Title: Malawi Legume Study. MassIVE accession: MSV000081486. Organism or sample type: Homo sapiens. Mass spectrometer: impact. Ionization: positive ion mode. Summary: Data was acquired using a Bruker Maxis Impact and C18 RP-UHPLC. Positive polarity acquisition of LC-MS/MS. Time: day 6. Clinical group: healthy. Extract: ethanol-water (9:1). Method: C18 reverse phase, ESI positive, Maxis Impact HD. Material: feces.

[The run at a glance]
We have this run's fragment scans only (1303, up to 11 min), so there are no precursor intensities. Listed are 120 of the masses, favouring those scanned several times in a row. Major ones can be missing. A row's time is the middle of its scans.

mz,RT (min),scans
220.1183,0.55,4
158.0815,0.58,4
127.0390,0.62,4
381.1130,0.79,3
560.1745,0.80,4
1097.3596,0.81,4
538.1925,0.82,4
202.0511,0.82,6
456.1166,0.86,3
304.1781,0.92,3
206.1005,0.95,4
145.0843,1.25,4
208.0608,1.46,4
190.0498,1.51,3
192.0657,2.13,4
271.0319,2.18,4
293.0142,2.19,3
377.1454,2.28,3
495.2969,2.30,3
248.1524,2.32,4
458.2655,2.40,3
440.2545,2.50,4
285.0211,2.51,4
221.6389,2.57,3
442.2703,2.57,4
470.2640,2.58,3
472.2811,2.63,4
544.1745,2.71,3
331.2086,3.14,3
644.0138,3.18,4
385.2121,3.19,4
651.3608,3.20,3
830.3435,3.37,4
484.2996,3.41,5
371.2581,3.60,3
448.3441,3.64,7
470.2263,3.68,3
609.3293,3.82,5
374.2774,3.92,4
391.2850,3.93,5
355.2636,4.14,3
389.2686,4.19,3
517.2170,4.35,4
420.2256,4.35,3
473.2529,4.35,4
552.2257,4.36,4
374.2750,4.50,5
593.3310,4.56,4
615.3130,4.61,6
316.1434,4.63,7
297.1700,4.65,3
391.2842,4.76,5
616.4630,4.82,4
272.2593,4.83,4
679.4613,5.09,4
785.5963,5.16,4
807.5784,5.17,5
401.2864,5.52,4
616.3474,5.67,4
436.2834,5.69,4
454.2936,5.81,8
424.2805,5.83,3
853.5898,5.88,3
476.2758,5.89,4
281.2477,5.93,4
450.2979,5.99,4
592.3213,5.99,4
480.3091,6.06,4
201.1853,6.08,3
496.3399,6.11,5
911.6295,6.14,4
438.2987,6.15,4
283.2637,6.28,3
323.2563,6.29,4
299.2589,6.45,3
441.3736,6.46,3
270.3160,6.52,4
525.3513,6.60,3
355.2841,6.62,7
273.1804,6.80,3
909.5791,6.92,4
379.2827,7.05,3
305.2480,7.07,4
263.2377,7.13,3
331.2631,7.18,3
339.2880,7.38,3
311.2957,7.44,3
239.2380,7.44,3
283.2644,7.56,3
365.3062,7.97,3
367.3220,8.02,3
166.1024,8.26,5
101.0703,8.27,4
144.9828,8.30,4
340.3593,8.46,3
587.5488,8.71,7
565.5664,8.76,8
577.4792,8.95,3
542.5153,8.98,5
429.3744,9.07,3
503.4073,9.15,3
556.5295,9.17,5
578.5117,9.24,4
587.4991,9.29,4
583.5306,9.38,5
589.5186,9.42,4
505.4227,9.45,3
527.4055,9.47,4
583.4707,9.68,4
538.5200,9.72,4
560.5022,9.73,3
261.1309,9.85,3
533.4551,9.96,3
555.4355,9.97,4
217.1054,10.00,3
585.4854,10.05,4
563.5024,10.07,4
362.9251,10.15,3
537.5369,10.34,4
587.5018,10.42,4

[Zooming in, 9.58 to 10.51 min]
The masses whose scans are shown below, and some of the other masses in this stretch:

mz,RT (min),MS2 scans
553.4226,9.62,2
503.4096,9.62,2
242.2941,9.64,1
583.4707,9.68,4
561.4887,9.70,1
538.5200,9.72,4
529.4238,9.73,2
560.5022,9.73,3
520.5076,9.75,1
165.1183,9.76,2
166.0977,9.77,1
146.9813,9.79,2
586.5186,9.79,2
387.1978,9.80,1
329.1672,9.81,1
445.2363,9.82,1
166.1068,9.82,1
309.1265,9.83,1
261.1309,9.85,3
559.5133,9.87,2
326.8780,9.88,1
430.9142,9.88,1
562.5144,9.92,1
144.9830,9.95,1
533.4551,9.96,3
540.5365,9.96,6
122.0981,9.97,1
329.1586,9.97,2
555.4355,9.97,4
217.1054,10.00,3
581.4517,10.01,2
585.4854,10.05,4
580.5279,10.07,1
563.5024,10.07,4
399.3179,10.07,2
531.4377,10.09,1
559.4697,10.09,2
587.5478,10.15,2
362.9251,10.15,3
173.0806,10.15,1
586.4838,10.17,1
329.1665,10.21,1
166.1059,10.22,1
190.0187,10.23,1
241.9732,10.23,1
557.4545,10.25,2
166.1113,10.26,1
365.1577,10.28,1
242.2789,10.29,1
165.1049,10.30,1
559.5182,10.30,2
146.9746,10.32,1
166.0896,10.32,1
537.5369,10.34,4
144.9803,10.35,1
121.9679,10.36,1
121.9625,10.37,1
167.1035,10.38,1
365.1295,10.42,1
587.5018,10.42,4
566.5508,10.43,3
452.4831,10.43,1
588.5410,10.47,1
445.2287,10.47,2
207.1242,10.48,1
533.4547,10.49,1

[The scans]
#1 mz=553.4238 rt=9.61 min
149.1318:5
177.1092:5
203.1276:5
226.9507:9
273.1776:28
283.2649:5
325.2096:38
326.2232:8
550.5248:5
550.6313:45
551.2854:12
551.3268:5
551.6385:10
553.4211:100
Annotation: Ion formula probably C34H58NaO4+. A better scan would help confirm this.

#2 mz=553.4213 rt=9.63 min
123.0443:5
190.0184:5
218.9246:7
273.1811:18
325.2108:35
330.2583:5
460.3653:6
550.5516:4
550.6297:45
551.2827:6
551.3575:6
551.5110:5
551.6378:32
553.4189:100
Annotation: Ion formula probably C34H58NaO4+. A better scan would help confirm this.

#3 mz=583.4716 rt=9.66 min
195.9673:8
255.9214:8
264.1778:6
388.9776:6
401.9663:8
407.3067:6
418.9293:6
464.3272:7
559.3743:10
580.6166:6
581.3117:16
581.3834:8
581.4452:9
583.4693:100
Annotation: Ion formula probably C36H64NaO4+. Another ion of the same compound would help confirm this.

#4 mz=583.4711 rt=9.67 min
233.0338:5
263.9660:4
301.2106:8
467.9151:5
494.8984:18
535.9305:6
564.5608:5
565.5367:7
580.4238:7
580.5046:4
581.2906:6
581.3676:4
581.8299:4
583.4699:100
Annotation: Ion formula probably C36H64NaO4+. Another ion of the same compound would help confirm this.

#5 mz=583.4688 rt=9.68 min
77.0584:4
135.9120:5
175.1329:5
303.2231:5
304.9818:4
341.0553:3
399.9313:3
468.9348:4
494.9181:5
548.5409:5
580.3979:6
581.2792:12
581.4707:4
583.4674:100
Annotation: Ion formula C36H64NaO4+; adduct and structure open. Another ion of the same compound would help confirm this.

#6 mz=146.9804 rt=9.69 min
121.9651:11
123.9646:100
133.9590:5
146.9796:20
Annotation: Reads as inorganic or metal-containing ion. Confidence 0.80.

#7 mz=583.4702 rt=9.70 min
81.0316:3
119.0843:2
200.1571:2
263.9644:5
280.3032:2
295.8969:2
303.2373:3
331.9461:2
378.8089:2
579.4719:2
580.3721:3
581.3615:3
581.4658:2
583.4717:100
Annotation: Ion formula C36H64NaO4+; adduct and structure open. Another ion of the same compound would help confirm this.

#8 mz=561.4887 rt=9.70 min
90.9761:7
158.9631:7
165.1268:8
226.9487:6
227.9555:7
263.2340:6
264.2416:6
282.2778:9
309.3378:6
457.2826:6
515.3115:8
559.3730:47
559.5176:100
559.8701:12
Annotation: Ion formula probably C36H65O4+. A better scan would help confirm this.

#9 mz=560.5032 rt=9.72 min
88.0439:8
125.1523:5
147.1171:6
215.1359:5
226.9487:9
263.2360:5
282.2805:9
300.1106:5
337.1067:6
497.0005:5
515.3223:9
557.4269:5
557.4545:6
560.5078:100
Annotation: Ion formula probably C36H66NO3+. A better scan would help confirm this.

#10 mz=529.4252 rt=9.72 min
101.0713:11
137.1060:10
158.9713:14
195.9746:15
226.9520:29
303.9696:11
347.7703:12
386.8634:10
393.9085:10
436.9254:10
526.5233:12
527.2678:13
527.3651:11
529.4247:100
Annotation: Low-mass fragments fit 101.0713 C4H9N2O+.

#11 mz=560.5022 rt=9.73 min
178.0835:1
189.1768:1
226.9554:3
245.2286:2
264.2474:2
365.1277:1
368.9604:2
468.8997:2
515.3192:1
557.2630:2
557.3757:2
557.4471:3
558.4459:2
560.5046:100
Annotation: Ion formula probably C36H66NO3+. A better scan would help confirm this.

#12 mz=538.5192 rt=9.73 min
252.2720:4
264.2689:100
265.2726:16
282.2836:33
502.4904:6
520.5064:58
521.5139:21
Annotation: C34H67NO3, seen as [M+H]+: Cer 18:1;O2/16:0.
Annotated peaks:
- 264.2689 = C18H34N+
- 520.5064 = C34H66NO2+

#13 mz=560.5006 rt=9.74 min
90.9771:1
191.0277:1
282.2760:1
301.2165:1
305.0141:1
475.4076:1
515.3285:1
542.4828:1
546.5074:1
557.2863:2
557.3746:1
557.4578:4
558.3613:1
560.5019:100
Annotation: Comes out with scan 12, and together they fit one molecule, C34H67NO3, as [M+H]+ there and [M+Na]+ here. From this scan alone: Ion formula probably C36H66NO3+. A better scan would help confirm this.

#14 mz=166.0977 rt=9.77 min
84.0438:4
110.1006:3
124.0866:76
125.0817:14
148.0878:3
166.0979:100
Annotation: C8H12N3O+; most likely C8H11N3O as [M+H]+. No structure assigned. Confidence 0.86.
Ranked candidates for C8H11N3O [M+H]+:
- N-(2,5-dimethylpyrimidin-4-yl)acetamide, CC(=O)Nc1nc(C)ncc1C (in silico), p=9%
- CC(=O)Nc1cnc(C)nc1C (in silico), p=4%
- CC(=O)Nc1nc(C)cnc1C (in silico), p=4%
- none of these, p=83%
Annotated peaks:
- 84.0438 = C4H6NO+
- 124.0866 = C6H10N3+
- 148.0878 = C8H10N3+
- 166.0979 = precursor

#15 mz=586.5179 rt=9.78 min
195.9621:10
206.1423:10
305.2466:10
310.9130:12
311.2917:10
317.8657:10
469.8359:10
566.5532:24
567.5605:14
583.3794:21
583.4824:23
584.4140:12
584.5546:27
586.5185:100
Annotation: Ion formula probably C36H69NNaO3+. Another ion of the same compound would help confirm this. Some main peaks are unassigned, so the spectrum may be mixed.

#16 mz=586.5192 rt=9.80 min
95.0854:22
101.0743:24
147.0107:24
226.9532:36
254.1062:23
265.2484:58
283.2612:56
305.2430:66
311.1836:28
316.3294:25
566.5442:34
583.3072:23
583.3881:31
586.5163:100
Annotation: Ion formula C36H69NNaO3+; adduct and structure open. Another ion of the same compound would help confirm this.

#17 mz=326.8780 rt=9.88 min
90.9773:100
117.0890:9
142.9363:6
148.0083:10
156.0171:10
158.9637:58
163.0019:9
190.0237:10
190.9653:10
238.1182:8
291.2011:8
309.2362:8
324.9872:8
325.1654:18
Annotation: Likely salt cluster ion: C2H4O4Cl2F3Na3K+. A better scan would help confirm this. Confidence 0.93.

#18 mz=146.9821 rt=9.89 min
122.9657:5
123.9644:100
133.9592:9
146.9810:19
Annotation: Reads as inorganic or metal-containing ion. Confidence 0.80.

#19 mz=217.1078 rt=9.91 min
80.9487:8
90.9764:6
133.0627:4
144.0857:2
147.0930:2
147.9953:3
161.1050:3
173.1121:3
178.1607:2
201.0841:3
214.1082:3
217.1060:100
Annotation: Reads as inorganic or metal-containing ion. A better scan would help confirm this. Confidence 0.78.

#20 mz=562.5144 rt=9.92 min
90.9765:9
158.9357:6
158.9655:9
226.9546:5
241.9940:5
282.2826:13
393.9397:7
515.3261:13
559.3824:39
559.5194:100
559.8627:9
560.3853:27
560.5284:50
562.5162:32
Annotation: Ion formula probably C36H68NO3+. A better scan would help confirm this. Some main peaks are unassigned, so the spectrum may be mixed.

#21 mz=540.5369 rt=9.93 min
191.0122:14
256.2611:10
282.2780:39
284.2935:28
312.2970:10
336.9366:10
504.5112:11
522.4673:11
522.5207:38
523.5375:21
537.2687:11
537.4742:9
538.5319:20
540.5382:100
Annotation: Ion formula probably C34H70NO3+.

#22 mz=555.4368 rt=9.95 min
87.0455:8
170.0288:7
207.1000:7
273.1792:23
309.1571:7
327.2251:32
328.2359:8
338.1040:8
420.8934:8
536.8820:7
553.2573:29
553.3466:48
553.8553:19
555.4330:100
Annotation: Low-mass fragments fit 87.0455 C4H7O2+.

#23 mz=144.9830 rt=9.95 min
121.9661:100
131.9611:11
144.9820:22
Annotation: Reads as inorganic or metal-containing ion. Confidence 0.80.

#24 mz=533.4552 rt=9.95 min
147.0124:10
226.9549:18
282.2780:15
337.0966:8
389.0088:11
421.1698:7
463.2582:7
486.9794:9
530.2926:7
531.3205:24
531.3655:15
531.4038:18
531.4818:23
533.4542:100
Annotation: Ion formula probably C32H62NaO4+. Another ion of the same compound would help confirm this.

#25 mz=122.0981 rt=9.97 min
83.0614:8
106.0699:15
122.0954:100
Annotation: Ion formula probably C8H12N+.

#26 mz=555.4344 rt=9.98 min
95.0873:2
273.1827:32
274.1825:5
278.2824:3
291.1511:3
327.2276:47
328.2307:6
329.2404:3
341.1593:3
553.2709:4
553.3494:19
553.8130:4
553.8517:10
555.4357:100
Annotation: Low-mass fragments fit 95.0873 C7H11+.

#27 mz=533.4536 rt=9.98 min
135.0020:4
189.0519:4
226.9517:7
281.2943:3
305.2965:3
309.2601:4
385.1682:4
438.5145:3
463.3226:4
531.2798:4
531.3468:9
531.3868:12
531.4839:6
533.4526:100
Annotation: Ion formula C32H62NaO4+; adduct and structure open. Another ion of the same compound would help confirm this.

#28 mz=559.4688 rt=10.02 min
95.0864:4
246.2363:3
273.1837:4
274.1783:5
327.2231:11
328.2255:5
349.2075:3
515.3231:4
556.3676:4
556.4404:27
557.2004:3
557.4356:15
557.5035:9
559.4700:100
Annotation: Ion formula probably C36H63O4+. A better scan would help confirm this.

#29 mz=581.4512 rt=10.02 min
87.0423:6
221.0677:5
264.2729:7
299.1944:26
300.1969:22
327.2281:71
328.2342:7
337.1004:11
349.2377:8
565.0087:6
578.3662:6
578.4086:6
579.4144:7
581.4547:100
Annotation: Ion formula probably C36H62NaO4+. A better scan would help confirm this. Confidence 0.73.
Ranked candidates for C36H62O4 [M+Na]+:
- CCCCCC=CCC=CCC=CCC=CCCCC(=O)OC(CCCCCCCCCCCCC)CC(=O)O, p=5%
- CCCCCC=CCC=CCC=CCC=CCCCC(=O)OC(CCCCCCCCCCCCCC)C(=O)O, p=5%
- CCCCCC=CCC=CCC=CCC=CCCCC(=O)OC(CCCCCCCC)CCCCCCC(=O)O, p=4%
- CCCCCC=CCC=CCC=CCC=CCCCC(=O)OC(CCCCCCCCC)CCCCCC(=O)O, p=3%
- CCCCCC=CCC=CCC=CCC=CCCCC(=O)OC(CCCCC)CCCCCCCCCC(=O)O, p=3%
- none of these, p=80%
Annotated peaks:
- 87.0423 = C4H7O2+
- 299.1944 = C18H28NaO2+
- 581.4547 = precursor

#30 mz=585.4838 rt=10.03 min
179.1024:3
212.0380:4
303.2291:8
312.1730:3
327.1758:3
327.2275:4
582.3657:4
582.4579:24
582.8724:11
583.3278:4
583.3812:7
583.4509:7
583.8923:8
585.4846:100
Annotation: Ion formula probably C36H66NaO4+. A better scan would help confirm this.

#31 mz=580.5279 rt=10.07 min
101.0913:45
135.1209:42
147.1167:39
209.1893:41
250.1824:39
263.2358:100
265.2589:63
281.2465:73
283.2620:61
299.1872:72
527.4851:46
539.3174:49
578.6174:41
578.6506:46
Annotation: Ion formula probably C36H70NO4+. A better scan would help confirm this.

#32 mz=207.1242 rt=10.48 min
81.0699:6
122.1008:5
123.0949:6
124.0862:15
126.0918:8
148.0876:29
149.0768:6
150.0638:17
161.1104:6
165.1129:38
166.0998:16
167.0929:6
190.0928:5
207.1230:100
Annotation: Ion formula C10H15N4O+; adduct and structure open. Confidence 1.00.
Annotated peaks:
- 81.0699 = C6H9+
- 124.0862 = C6H10N3+
- 126.0918 = C7H12NO+
- 148.0876 = C8H10N3+
- 165.1129 = C8H13N4+
- 167.0929 = C7H11N4O+
- 207.1230 = precursor

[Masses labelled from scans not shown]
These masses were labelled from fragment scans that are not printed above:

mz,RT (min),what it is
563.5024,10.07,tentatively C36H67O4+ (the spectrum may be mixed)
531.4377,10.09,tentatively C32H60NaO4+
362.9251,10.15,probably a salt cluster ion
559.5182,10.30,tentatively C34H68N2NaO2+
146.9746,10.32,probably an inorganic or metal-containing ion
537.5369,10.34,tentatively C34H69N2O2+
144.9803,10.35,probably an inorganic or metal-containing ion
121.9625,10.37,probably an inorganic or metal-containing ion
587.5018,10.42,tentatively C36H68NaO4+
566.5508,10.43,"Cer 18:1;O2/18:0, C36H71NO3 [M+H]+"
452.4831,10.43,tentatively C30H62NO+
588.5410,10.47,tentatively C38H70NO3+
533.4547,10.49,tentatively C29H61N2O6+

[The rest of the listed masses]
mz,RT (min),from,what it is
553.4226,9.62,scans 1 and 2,tentatively C34H58NaO4+
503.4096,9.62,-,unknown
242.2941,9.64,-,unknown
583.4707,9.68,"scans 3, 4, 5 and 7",tentatively C36H64NaO4+
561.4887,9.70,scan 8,tentatively C36H65O4+
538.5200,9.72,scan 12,"putatively Cer 18:1;O2/16:0, C34H67NO3 [M+H]+"
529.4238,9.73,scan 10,unknown
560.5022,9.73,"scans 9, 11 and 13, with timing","tentatively C36H66NO3+, though it may just be [M+Na]+ of the molecule that gives 538.5200 (putatively Cer 18:1;O2/16:0)"
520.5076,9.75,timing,probably [M+H-H2O]+ of the molecule that gives 538.5200 (putatively Cer 18:1;O2/16:0)
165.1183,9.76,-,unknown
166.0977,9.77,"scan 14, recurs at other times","probably C8H11N3O [M+H]+ (perhaps background, or a peak's tail)"
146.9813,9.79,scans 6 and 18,probably an inorganic or metal-containing ion
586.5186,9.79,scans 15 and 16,tentatively C36H69NNaO3+ (the spectrum may be mixed)
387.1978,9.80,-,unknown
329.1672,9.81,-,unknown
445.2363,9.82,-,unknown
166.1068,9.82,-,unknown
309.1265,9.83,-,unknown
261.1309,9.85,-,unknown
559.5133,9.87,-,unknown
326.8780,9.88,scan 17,probably a salt cluster ion
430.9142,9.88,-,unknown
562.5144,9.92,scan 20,tentatively C36H68NO3+ (the spectrum may be mixed)
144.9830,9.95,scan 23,probably an inorganic or metal-containing ion
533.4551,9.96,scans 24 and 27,tentatively C32H62NaO4+
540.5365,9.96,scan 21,tentatively C34H70NO3+
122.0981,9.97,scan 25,tentatively C8H12N+
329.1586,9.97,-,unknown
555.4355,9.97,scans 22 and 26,unknown
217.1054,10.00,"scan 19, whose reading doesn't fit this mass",unknown
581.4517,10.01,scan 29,tentatively C36H62NaO4+
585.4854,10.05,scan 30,tentatively C36H66NaO4+
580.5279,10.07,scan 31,tentatively C36H70NO4+
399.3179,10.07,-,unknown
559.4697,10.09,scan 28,tentatively C36H63O4+
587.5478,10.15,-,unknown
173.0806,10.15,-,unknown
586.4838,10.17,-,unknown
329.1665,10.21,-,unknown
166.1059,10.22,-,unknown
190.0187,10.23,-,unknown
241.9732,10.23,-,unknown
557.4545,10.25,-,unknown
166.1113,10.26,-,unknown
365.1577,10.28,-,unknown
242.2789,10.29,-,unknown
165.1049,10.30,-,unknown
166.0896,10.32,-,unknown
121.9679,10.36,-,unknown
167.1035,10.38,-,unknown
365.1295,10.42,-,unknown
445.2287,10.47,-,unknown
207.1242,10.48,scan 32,C10H15N4O+

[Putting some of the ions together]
- At 9.72 min, 2 masses probably come from one molecule, putatively Cer 18:1;O2/16:0 (C34H67NO3): 538.5200 [M+H]+ and 520.5076 [M+H-H2O]+.